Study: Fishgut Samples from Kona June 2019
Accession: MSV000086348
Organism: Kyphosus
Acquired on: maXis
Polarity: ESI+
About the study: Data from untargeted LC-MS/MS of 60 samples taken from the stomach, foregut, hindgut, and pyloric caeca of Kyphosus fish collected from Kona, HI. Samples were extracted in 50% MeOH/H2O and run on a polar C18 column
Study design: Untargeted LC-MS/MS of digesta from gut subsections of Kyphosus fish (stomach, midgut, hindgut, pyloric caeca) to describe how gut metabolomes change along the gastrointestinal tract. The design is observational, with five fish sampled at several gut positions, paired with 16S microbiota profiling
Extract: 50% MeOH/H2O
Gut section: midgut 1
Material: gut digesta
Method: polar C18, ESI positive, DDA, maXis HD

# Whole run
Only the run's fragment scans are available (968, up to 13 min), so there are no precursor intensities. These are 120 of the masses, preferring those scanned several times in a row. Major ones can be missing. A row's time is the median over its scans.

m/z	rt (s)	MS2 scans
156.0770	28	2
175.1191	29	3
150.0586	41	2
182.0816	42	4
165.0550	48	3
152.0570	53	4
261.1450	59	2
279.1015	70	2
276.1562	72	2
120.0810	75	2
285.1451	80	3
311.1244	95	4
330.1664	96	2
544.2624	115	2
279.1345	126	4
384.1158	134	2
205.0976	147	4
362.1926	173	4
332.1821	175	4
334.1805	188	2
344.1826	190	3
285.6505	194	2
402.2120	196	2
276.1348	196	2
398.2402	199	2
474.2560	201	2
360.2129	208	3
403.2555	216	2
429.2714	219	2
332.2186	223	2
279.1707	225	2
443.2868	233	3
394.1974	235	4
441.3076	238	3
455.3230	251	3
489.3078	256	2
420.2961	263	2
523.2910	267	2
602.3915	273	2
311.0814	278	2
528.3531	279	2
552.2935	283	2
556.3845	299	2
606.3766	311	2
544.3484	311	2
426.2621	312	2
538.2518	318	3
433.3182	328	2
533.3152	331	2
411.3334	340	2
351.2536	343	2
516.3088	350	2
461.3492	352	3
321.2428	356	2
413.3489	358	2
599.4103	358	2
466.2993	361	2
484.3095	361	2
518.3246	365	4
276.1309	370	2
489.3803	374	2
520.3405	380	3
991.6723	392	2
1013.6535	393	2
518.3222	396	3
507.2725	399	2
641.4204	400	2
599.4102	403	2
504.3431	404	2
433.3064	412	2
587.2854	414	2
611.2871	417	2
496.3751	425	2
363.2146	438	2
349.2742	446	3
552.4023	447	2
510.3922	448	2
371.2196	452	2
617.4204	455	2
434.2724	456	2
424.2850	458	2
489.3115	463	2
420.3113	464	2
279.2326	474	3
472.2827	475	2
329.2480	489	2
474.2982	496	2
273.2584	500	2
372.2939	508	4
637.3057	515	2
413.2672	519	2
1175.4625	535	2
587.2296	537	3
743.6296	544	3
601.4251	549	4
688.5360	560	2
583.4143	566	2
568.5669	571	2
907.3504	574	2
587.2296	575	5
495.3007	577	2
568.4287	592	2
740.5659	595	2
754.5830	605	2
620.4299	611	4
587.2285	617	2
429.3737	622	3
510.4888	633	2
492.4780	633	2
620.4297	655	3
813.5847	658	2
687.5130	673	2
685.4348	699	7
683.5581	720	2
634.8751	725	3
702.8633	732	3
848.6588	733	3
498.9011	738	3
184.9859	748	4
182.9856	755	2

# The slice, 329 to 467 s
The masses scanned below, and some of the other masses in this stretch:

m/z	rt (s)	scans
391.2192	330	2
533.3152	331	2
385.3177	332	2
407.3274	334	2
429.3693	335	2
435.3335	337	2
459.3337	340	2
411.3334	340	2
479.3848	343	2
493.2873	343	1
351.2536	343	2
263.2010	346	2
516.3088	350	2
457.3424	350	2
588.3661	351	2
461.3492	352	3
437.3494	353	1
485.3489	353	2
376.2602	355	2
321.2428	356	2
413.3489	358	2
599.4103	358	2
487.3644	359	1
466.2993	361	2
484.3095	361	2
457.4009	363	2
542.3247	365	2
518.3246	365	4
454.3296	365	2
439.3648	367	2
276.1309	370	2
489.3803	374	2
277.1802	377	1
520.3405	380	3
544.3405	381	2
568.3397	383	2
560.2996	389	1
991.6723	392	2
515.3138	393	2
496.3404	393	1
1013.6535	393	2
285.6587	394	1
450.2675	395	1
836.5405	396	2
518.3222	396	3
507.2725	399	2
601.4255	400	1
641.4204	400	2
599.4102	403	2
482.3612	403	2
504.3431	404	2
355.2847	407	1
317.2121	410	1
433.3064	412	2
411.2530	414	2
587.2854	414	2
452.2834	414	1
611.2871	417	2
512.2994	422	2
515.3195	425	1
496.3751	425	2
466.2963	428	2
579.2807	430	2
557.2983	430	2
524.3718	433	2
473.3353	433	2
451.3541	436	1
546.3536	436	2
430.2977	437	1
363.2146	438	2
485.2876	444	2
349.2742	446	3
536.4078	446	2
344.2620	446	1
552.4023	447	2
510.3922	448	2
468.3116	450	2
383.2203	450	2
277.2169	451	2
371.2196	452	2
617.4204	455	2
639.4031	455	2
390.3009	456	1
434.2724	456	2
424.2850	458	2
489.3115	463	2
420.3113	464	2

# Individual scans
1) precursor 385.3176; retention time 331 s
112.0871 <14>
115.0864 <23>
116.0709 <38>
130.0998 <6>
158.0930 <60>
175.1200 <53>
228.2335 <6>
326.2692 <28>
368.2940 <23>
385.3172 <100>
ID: C20H41N4O3+; most likely C20H40N4O3 as [M+H]+. No structure assigned. Likely class: Carboxylic acids and derivatives.
Peaks: 112.0871 C5H10N3+; 115.0864 C5H11N2O+; 116.0709 C5H10NO2+; 158.0930 C6H12N3O2+; 175.1200 C6H15N4O2+; 228.2335 C14H30NO+; 326.2692 C19H36NO3+ loss of CH5N3; 385.3172 precursor
Ranked candidates for C20H40N4O3 [M+H]+: 21% C14:0 N-Acyl Arginine, CCCCCCCCCCCCCC(=O)NC(CCCN=C(N)N)C(=O)O; 79% something else

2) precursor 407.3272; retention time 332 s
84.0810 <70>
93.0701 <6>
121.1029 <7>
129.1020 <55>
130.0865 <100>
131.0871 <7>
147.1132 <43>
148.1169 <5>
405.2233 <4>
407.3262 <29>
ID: C24H43N2O3+; most likely C24H42N2O3 as [M+H]+. No structure assigned.
Peaks: 84.0810 C5H10N+; 93.0701 C7H9+; 129.1020 C6H13N2O+; 130.0865 C6H12NO2+; 147.1132 C6H15N2O2+; 407.3262 precursor

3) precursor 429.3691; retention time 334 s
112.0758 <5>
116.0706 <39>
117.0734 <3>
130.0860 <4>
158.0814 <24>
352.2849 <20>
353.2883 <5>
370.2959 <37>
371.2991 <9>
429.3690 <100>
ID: Tentative composition C24H49N2O4+.
Peaks: 112.0758 C6H10NO+; 116.0706 C5H10NO2+; 130.0860 C6H12NO2+; 158.0814 C7H12NO3+; 352.2849 C21H38NO3+; 370.2959 C21H40NO4+ loss of C3H9N; 429.3690 precursor

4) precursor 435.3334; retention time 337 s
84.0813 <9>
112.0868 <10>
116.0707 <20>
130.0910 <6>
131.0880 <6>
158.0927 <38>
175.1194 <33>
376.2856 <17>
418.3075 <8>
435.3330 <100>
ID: C24H43N4O3+; most likely C24H42N4O3 as [M+H]+. No structure assigned. Likely class: Carboxylic acids and derivatives.
Peaks: 84.0813 C5H10N+; 112.0868 C5H10N3+; 116.0707 C5H10NO2+; 158.0927 C6H12N3O2+; 175.1194 C6H15N4O2+; 376.2856 C23H38NO3+ loss of CH5N3; 418.3075 C24H40N3O3+ loss of NH3; 435.3330 precursor

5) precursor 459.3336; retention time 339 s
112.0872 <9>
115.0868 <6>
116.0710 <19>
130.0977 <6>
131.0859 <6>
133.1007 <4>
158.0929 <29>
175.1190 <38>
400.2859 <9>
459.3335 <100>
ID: C26H43N4O3+; most likely C26H42N4O3 as [M+H]+. No structure assigned. Likely class: Carboxylic acids and derivatives.
Peaks: 112.0872 C5H10N3+; 115.0868 C5H11N2O+; 116.0710 C5H10NO2+; 130.0977 C5H12N3O+; 131.0859 C10H11+; 133.1007 C10H13+; 158.0929 C6H12N3O2+; 175.1190 C6H15N4O2+; 400.2859 C25H38NO3+ loss of CH5N3; 459.3335 precursor

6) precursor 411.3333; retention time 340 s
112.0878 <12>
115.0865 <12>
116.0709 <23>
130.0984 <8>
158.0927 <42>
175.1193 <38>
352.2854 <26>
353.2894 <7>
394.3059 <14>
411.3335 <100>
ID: A weak lead: FA 16:1 amide of arginine, C22H42N4O3, [M+H]+.
Peaks: 112.0878 C5H10N3+; 115.0865 C5H11N2O+; 116.0709 C5H10NO2+; 130.0984 C5H12N3O+; 158.0927 C6H12N3O2+; 175.1193 C6H15N4O2+; 352.2854 C21H38NO3+ loss of CH5N3; 394.3059 C22H40N3O3+ loss of NH3; 411.3335 precursor

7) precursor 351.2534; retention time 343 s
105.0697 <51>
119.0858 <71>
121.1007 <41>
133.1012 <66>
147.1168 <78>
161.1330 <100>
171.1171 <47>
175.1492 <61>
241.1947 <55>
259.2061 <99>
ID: Ion formula C21H35O4+; adduct and structure open.
Peaks: 105.0697 C8H9+; 119.0858 C9H11+; 121.1007 C9H13+; 133.1012 C10H13+; 147.1168 C11H15+; 161.1330 C12H17+; 171.1171 C13H15+; 175.1492 C13H19+; 241.1947 C18H25+; 259.2061 C18H27O+ loss of C3H8O3

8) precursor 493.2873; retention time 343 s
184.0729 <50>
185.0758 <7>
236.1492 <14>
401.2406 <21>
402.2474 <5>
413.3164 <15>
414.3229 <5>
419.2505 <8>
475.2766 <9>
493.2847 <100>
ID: Mass differences fit H2O to 475.2766.

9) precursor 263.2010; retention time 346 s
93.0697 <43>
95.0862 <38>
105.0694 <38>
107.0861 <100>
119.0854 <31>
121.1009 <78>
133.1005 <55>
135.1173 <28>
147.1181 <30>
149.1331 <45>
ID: Ion formula C17H27O2+; adduct and structure open.
Peaks: 93.0697 C7H9+; 95.0862 C7H11+; 105.0694 C8H9+; 107.0861 C8H11+; 119.0854 C9H11+; 121.1009 C9H13+; 133.1005 C10H13+; 135.1173 C10H15+; 147.1181 C11H15+; 149.1331 C11H17+

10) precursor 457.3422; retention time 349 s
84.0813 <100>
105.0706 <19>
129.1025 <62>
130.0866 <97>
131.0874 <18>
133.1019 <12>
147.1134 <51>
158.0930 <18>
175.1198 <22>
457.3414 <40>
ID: Level 3: C28H44N2O3 | [M+H]+ | FA 22:6 amide of lysine or isomer. (N-acyl amide).
Peaks: 84.0813 C5H10N+; 105.0706 C8H9+; 129.1025 C6H13N2O+; 130.0866 C6H12NO2+; 133.1019 C10H13+; 147.1134 C6H15N2O2+; 457.3414 precursor

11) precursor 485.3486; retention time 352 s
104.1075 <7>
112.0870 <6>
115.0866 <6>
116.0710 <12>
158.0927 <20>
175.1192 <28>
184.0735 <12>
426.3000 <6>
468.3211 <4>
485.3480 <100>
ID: FA 22:6 amide of arginine, C28H44N4O3, [M+H]+ (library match). Belongs to N-acyl amide.
Peaks: 112.0870 C5H10N3+; 115.0866 C5H11N2O+; 116.0710 C5H10NO2+; 158.0927 C6H12N3O2+; 175.1192 C6H15N4O2+; 426.3000 C27H40NO3+ loss of CH5N3; 468.3211 C28H42N3O3+ loss of NH3; 485.3480 precursor

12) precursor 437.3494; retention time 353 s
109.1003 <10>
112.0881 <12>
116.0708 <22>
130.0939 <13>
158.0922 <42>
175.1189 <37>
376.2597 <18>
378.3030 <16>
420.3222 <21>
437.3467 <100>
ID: Formula candidates: C24H45N4O3+ 0.88. Top candidate: [M+H]+ of C24H44N4O3. Assuming C24H45N4O3+: fragments: 420.3222 C24H42N3O3+, 175.1189 C6H15N4O2+, 158.0922 C6H12N3O2+, 116.0708 C5H10NO2+. Mass differences fit NH3 to 420.3222.

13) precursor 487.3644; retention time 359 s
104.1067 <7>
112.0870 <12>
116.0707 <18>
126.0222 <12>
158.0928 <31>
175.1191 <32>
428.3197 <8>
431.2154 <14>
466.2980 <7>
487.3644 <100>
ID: C28H47N4O3+; most likely C28H46N4O3 as [M+H]+. No structure assigned. Likely class: Carboxylic acids and derivatives.
Peaks: 104.1067 C5H14NO+; 112.0870 C5H10N3+; 116.0707 C5H10NO2+; 158.0928 C6H12N3O2+; 175.1191 C6H15N4O2+; 487.3644 precursor

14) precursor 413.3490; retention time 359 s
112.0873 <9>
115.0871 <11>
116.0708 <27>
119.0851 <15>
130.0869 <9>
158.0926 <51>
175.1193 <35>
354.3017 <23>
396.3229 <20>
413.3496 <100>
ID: C16:0 N-Acyl Arginine, C22H44N4O3, [M+H]+, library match (level 2). SMILES C(CCCCCCCCCCC)CCCC(=O)NC(CCCN=C(N)N)C(=O)O Chain, branch and double-bond positions are not determined.
Peaks: 112.0873 C5H10N3+; 115.0871 C5H11N2O+; 116.0708 C5H10NO2+; 158.0926 C6H12N3O2+; 175.1193 C6H15N4O2+; 354.3017 C21H40NO3+ loss of CH5N3; 396.3229 C22H42N3O3+ loss of NH3; 413.3496 precursor

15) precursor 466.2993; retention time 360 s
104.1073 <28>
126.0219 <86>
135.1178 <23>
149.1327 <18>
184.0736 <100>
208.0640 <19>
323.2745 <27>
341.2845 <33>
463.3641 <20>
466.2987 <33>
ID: Formula only (level 4): ion C26H44NO4S+; adduct uncertain.
Peaks: 104.1073 C5H14NO+; 126.0219 C2H8NO3S+; 135.1178 C10H15+; 149.1327 C11H17+; 208.0640 C7H14NO4S+; 323.2745 C24H35+; 341.2845 C24H37O+; 466.2987 precursor

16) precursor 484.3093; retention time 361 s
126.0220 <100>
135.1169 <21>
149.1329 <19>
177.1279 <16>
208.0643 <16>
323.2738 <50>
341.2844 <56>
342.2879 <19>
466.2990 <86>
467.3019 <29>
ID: [M+H]+ of Taurolithocholic acid (C26H45NO5S); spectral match. CC(CCC(=O)NCCS(=O)(=O)O)C1CCC2C3CCC4CC(O)CCC4(C)C3CCC12C The spectrum does not separate it from CC(CCC(=O)NCCS(=O)(=O)O)C1CCC2C3CCC4CCCCC4(C)C3CC(O)C12C. (Steroids and steroid derivatives).
Peaks: 126.0220 C2H8NO3S+; 135.1169 C10H15+; 149.1329 C11H17+; 177.1279 C12H17O+; 208.0643 C7H14NO4S+; 323.2738 C24H35+; 341.2844 C24H37O+; 466.2990 C26H44NO4S+ loss of H2O

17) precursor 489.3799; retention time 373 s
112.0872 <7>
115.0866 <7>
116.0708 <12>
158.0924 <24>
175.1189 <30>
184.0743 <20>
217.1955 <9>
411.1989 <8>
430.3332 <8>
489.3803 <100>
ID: [M+H]+ of C28H48N4O3. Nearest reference: FA 22:4 amide of arginine; the fit is partial. (N-acyl amide).
Peaks: 112.0872 C5H10N3+; 115.0866 C5H11N2O+; 116.0708 C5H10NO2+; 158.0924 C6H12N3O2+; 175.1189 C6H15N4O2+; 217.1955 C16H25+; 430.3332 C27H44NO3+ loss of CH5N3; 489.3803 precursor

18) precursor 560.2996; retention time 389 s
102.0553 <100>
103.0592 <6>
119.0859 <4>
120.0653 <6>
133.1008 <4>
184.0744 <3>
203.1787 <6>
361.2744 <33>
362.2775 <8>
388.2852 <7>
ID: C27H47NO9P+; most likely C27H46NO9P as [M+H]+. No structure assigned.
Peaks: 102.0553 C4H8NO2+; 119.0859 C9H11+; 120.0653 C4H10NO3+; 361.2744 C23H37O3+; 388.2852 C24H38NO3+
Ranked candidates for C27H46NO9P [M+H]+: 5% CCCCCC=CCC=CCC=CCC=CCCCC(=O)OC(CO)COP(=O)(O)OCCNCC(=O)O (in silico); 5% CCCCCC=CCC=CCC=CCC=CCCCC(=O)OC(CO)COP(=O)(O)OCC(N)C(=O)OC (in silico); 90% something else

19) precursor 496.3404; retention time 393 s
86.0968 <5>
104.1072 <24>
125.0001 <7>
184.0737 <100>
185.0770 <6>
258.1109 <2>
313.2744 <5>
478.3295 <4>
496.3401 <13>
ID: Lipid: LPC 16:0 (C24H50NO7P, [M+H]+).
Peaks: 86.0968 C5H12N+; 104.1072 C5H14NO+; 125.0001 C2H6O4P+; 184.0737 C5H15NO4P+; 313.2744 C19H37O3+; 478.3295 C24H49NO6P+ loss of H2O; 496.3401 precursor

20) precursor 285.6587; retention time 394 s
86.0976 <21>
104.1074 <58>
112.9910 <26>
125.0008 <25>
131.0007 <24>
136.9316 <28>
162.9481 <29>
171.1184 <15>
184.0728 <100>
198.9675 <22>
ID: No annotation.

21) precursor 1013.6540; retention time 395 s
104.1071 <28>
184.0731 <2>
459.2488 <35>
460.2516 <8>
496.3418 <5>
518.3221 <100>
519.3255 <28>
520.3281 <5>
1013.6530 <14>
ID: Comes out with scan 19, and together they fit one molecule, C24H50NO7P, as [M+H]+ there and [2M+Na]+ here. That would make the ion C48H100N2NaO14P2+.
Peaks: 104.1071 C5H14NO+; 518.3221 C24H50NNaO7P+; 1013.6530 precursor

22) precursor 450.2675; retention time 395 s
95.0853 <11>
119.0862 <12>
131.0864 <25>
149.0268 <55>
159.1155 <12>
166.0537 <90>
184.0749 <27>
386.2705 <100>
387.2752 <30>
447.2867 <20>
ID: C25H40NO4S+; most likely C25H39NO4S as [M+H]+. No structure assigned.
Peaks: 95.0853 C7H11+; 119.0862 C9H11+; 131.0864 C10H11+; 149.0268 C5H9O3S+; 166.0537 C5H12NO3S+; 386.2705 C24H36NO3+ loss of CH4OS

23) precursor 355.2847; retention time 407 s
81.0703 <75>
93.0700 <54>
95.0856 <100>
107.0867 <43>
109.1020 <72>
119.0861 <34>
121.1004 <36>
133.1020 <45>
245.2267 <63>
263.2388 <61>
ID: C21H39O4+; most likely C21H38O4 as [M+H]+. No structure assigned.
Peaks: 81.0703 C6H9+; 93.0700 C7H9+; 95.0856 C7H11+; 109.1020 C8H13+; 119.0861 C9H11+; 121.1004 C9H13+; 133.1020 C10H13+; 245.2267 C18H29+

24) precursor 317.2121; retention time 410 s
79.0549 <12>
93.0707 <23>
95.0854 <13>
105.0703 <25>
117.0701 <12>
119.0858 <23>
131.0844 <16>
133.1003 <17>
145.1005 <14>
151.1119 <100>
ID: Ion formula C20H29O3+; adduct and structure open.
Peaks: 79.0549 C6H7+; 93.0707 C7H9+; 95.0854 C7H11+; 105.0703 C8H9+; 117.0701 C9H9+; 119.0858 C9H11+; 145.1005 C11H13+; 151.1119 C10H15O+
Ranked candidates: 13% CCC=CCC1C(=O)C=CC1CC=CCC=CCCCC(=O)O as [M+H]+; 3% Prostaglandin J2, CCCCCC(O)C=CC1C(=O)C=CC1CC=CCCCC(=O)O as [M+H-H2O]+; 84% something else

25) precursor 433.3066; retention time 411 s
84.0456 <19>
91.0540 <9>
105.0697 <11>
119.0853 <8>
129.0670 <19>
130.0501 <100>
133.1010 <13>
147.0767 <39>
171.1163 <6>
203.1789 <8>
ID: FA 20:4 amide of glutamine, C25H40N2O4, [M+H]+ (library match). Compound class: N-acyl amide.
Peaks: 91.0540 C7H7+; 105.0697 C8H9+; 119.0853 C9H11+; 129.0670 C5H9N2O2+; 130.0501 C5H8NO3+; 133.1010 C10H13+; 147.0767 C5H11N2O3+; 171.1163 C13H15+; 203.1789 C15H23+

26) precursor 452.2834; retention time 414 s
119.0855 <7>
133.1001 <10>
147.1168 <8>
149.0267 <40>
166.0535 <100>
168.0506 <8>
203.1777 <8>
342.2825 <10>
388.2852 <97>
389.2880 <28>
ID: C25H42NO4S+; most likely C25H41NO4S as [M+H]+. No structure assigned. Likely class: Carboxylic acids and derivatives.
Peaks: 119.0855 C9H11+; 147.1168 C11H15+; 149.0267 C5H9O3S+; 166.0535 C5H12NO3S+; 388.2852 C24H38NO3+ loss of CH4OS

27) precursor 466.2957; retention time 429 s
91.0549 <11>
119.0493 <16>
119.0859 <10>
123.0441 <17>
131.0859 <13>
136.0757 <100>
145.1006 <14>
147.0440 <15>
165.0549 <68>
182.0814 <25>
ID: C29H39NO4, seen as [M+H]+: FA 20:5 amide of tyrosine. The chain is known only by its carbons and double bonds. Class: N-acyl amide.
Peaks: 91.0549 C7H7+; 119.0493 C8H7O+; 119.0859 C9H11+; 123.0441 C7H7O2+; 131.0859 C10H11+; 136.0757 C8H10NO+; 145.1006 C11H13+; 147.0440 C9H7O2+; 165.0549 C9H9O3+; 182.0814 C9H12NO3+

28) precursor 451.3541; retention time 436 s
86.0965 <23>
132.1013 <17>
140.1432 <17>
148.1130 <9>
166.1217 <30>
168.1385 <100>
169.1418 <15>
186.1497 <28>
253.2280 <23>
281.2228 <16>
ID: Tentative composition C26H47N2O4+.
Peaks: 86.0965 C5H12N+; 132.1013 C6H14NO2+; 140.1432 C9H18N+; 148.1130 C10H14N+; 168.1385 C10H18NO+; 186.1497 C10H20NO2+; 253.2280 C15H29N2O+; 281.2228 C16H29N2O2+

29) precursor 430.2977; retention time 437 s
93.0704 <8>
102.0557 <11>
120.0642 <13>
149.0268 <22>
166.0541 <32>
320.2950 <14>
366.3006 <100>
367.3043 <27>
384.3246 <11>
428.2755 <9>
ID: C23H44NO4S+; most likely C23H43NO4S as [M+H]+. No structure assigned. Likely class: Carboxylic acids and derivatives.
Peaks: 93.0704 C7H9+; 102.0557 C4H8NO2+; 149.0268 C5H9O3S+; 166.0541 C5H12NO3S+; 320.2950 C21H38NO+; 366.3006 C22H40NO3+ loss of CH4OS

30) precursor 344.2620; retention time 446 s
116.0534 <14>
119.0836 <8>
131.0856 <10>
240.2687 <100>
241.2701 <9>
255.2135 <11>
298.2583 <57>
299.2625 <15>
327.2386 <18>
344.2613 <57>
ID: Small ions: 131.0856 C10H11+.

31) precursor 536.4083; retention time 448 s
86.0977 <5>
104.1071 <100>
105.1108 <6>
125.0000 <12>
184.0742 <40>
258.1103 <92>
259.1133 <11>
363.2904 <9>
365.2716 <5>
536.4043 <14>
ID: C28H59NO6P+; most likely C28H58NO6P as [M+H]+. No structure assigned. Likely class: Glycerophospholipids.
Peaks: 104.1071 C5H14NO+; 125.0000 C2H6O4P+; 184.0742 C5H15NO4P+; 258.1103 C8H21NO6P+; 536.4043 precursor
Ranked candidates for C28H58NO6P [M+H]+: 17% CC(=CCOCC(O)COP(=O)([O-])OCC[N+](C)(C)C)CCCC(C)CCCC(C)CCCC(C)C (in silico); 83% something else

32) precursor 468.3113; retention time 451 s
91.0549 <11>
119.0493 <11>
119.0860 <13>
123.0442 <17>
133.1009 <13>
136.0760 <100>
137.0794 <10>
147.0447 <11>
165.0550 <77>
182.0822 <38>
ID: FA 20:4 amide of tyrosine, C29H41NO4, [M+H]+ (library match). (N-acyl amide).
Peaks: 91.0549 C7H7+; 119.0493 C8H7O+; 119.0860 C9H11+; 123.0442 C7H7O2+; 133.1009 C10H13+; 136.0760 C8H10NO+; 147.0447 C9H7O2+; 165.0550 C9H9O3+; 182.0822 C9H12NO3+

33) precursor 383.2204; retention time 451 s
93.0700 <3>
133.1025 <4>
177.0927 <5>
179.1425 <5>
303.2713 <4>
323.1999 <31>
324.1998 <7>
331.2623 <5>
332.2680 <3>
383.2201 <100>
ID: C22H32NaO4+; most likely C22H32O4 as [M+Na]+. No structure assigned.
Peaks: 93.0700 C7H9+; 179.1425 C12H19O+; 323.1999 C20H28NaO2+ loss of C2H4O2; 383.2201 precursor

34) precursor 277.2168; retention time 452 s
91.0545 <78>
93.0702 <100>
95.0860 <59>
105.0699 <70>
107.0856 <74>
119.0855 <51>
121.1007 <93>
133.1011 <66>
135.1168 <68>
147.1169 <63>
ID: Ion formula C18H29O2+; adduct and structure open.
Peaks: 91.0545 C7H7+; 93.0702 C7H9+; 95.0860 C7H11+; 105.0699 C8H9+; 107.0856 C8H11+; 119.0855 C9H11+; 121.1007 C9H13+; 133.1011 C10H13+; 135.1168 C10H15+; 147.1169 C11H15+

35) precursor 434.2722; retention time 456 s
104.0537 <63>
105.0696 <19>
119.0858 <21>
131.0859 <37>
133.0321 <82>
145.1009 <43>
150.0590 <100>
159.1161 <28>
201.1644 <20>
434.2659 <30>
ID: C25H39NO3S, seen as [M+H]+: FA 20:5 amide of methionine.
Peaks: 104.0537 C4H10NS+; 105.0696 C8H9+; 119.0858 C9H11+; 131.0859 C10H11+; 133.0321 C5H9O2S+; 145.1009 C11H13+; 150.0590 C5H12NO2S+; 159.1161 C12H15+; 201.1644 C15H21+

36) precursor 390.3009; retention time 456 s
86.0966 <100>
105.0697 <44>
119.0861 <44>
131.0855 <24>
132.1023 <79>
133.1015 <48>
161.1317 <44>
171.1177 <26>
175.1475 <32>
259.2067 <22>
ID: C24H39NO3, [M+H]+: FA 18:4 amide of leucine or an isomer (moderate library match).
Peaks: 86.0966 C5H12N+; 105.0697 C8H9+; 119.0861 C9H11+; 131.0855 C10H11+; 132.1023 C6H14NO2+; 133.1015 C10H13+; 171.1177 C13H15+; 175.1475 C13H19+; 259.2067 C18H27O+

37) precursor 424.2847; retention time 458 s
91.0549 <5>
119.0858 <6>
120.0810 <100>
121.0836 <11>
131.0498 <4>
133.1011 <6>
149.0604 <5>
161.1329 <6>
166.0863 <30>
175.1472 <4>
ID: C27H38NO3+; most likely C27H37NO3 as [M+H]+. No structure assigned. Likely class: Carboxylic acids and derivatives.
Peaks: 91.0549 C7H7+; 119.0858 C9H11+; 120.0810 C8H10N+; 131.0498 C9H7O+; 133.1011 C10H13+; 149.0604 C9H9O2+; 161.1329 C12H17+; 166.0863 C9H12NO2+

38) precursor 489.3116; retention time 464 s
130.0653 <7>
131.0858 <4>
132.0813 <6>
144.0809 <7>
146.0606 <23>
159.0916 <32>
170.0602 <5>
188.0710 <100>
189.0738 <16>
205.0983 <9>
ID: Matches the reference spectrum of FA 20:5 amide of tryptophan: C31H40N2O3, ion [M+H]+. Class: N-acyl amide.
Peaks: 130.0653 C9H8N+; 131.0858 C10H11+; 132.0813 C9H10N+; 144.0809 C10H10N+; 146.0606 C9H8NO+; 159.0916 C10H11N2+; 170.0602 C11H8NO+; 188.0710 C11H10NO2+; 205.0983 C11H13N2O2+

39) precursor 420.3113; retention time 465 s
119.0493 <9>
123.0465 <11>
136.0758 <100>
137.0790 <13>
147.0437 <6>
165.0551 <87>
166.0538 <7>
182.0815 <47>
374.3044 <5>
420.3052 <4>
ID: Neutral formula C25H41NO4 ([M+H]+); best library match Tyr-C16:0, SMILES CCCCCCCCCCCCCCCC(=O)NC(Cc1ccc(O)cc1)C(=O)O. Branching and double-bond position are not determined by this spectrum. Compound class: Carboxylic acids and derivatives.
Peaks: 119.0493 C8H7O+; 136.0758 C8H10NO+; 147.0437 C9H7O2+; 165.0551 C9H9O3+; 182.0815 C9H12NO3+

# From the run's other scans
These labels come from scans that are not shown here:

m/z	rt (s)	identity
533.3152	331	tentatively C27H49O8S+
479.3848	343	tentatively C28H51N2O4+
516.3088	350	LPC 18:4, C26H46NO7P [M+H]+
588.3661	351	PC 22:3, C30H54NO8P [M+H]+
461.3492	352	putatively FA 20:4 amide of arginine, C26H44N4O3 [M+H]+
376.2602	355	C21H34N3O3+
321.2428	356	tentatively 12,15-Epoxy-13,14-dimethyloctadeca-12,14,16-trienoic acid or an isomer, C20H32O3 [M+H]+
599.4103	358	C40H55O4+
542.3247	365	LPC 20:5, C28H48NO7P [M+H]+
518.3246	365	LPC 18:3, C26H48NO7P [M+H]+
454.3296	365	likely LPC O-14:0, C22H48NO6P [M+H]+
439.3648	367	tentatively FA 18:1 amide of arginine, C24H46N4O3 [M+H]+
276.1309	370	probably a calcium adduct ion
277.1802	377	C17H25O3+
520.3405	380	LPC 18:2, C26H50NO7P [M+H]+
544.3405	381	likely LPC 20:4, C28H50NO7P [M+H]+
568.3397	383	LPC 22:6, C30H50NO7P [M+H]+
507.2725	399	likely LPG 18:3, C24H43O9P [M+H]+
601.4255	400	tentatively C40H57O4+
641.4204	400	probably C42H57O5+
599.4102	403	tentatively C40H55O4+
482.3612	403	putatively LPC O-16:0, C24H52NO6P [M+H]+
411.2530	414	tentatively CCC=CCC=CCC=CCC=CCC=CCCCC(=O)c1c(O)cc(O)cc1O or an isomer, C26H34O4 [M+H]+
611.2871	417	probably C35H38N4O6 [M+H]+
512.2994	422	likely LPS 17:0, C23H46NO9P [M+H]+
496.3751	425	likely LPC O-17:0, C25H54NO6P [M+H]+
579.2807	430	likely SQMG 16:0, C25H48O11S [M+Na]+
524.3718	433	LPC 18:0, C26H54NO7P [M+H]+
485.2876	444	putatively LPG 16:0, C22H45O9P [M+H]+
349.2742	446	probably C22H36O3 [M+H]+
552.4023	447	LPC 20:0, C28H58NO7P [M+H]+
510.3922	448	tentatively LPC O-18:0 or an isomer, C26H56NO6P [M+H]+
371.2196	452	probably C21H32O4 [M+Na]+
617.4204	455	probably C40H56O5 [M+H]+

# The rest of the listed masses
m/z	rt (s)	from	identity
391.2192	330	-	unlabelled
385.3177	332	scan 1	probably C20H40N4O3 [M+H]+
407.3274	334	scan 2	probably C24H42N2O3 [M+H]+
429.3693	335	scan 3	tentatively C24H49N2O4+
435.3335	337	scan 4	probably C24H42N4O3 [M+H]+
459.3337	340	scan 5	probably C26H42N4O3 [M+H]+
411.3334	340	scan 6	tentatively FA 16:1 amide of arginine, C22H42N4O3 [M+H]+
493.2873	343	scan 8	unlabelled
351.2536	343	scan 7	C21H35O4+
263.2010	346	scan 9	C17H27O2+
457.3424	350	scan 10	tentatively FA 22:6 amide of lysine or an isomer, C28H44N2O3 [M+H]+
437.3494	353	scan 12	unlabelled
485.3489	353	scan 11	putatively FA 22:6 amide of arginine, C28H44N4O3 [M+H]+
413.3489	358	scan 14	putatively C16:0 N-Acyl Arginine or an isomer, C22H44N4O3 [M+H]+
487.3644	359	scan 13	probably C28H46N4O3 [M+H]+
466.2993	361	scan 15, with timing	probably [M+H-H2O]+ of the molecule that gives 484.3095 (putatively Taurolithocholic acid or an isomer)
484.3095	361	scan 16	putatively Taurolithocholic acid or an isomer, C26H45NO5S [M+H]+
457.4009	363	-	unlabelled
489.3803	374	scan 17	tentatively FA 22:4 amide of arginine or an isomer, C28H48N4O3 [M+H]+
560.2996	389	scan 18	probably C27H46NO9P [M+H]+
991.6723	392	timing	probably [2M+H]+ of the molecule that gives 496.3404 (LPC 16:0)
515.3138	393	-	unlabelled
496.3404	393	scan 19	LPC 16:0, C24H50NO7P [M+H]+
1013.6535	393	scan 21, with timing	probably [2M+Na]+ of the molecule that gives 496.3404 (LPC 16:0)
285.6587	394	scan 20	unlabelled
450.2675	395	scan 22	probably C25H39NO4S [M+H]+
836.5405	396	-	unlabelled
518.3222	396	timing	probably [M+Na]+ of the molecule that gives 496.3404 (LPC 16:0)
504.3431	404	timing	probably [M+Na]+ of the molecule that gives 482.3612 (putatively LPC O-16:0)
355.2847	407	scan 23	probably C21H38O4 [M+H]+
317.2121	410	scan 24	C20H29O3+
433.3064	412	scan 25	putatively FA 20:4 amide of glutamine, C25H40N2O4 [M+H]+
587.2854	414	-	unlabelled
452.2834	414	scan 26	probably C25H41NO4S [M+H]+
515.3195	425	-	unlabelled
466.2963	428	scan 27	putatively FA 20:5 amide of tyrosine, C29H39NO4 [M+H]+
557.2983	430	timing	probably [M+H]+ of the molecule that gives 579.2807 (likely SQMG 16:0)
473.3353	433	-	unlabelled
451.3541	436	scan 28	tentatively C26H47N2O4+
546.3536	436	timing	probably [M+Na]+ of the molecule that gives 524.3718 (LPC 18:0)
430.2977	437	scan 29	probably C23H43NO4S [M+H]+
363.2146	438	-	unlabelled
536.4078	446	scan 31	probably C28H58NO6P [M+H]+
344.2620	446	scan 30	unlabelled
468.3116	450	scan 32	putatively FA 20:4 amide of tyrosine, C29H41NO4 [M+H]+
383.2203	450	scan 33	probably C22H32O4 [M+Na]+
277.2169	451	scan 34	C18H29O2+
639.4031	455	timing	probably [M+Na]+ of the molecule that gives 617.4204 (C40H56O5)
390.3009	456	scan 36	tentatively FA 18:4 amide of leucine or an isomer, C24H39NO3 [M+H]+
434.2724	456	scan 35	putatively FA 20:5 amide of methionine, C25H39NO3S [M+H]+
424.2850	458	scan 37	probably C27H37NO3 [M+H]+
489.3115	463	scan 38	putatively FA 20:5 amide of tryptophan, C31H40N2O3 [M+H]+
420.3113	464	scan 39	putatively Tyr-C16:0 or an isomer, C25H41NO4 [M+H]+

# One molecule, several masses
- At 361 s, 2 masses probably come from one molecule, putatively Taurolithocholic acid or an isomer (C26H45NO5S): 484.3095 [M+H]+ and 466.2993 [M+H-H2O]+.
- At 393 s, 4 masses probably come from one molecule, LPC 16:0 (C24H50NO7P): 496.3404 [M+H]+, 518.3222 [M+Na]+, 991.6723 [2M+H]+ and 1013.6535 [2M+Na]+.
- At 403 s, 2 masses probably come from one molecule, putatively LPC O-16:0 (C24H52NO6P): 482.3612 [M+H]+ and 504.3431 [M+Na]+.
- At 430 s, 2 masses probably come from one molecule, likely SQMG 16:0 (C25H48O11S): 579.2807 [M+Na]+ and 557.2983 [M+H]+.
- At 433 s, 2 masses probably come from one molecule, LPC 18:0 (C26H54NO7P): 524.3718 [M+H]+ and 546.3536 [M+Na]+.
- At 455 s, 2 masses probably come from one molecule, C40H56O5: 617.4204 [M+H]+ and 639.4031 [M+Na]+.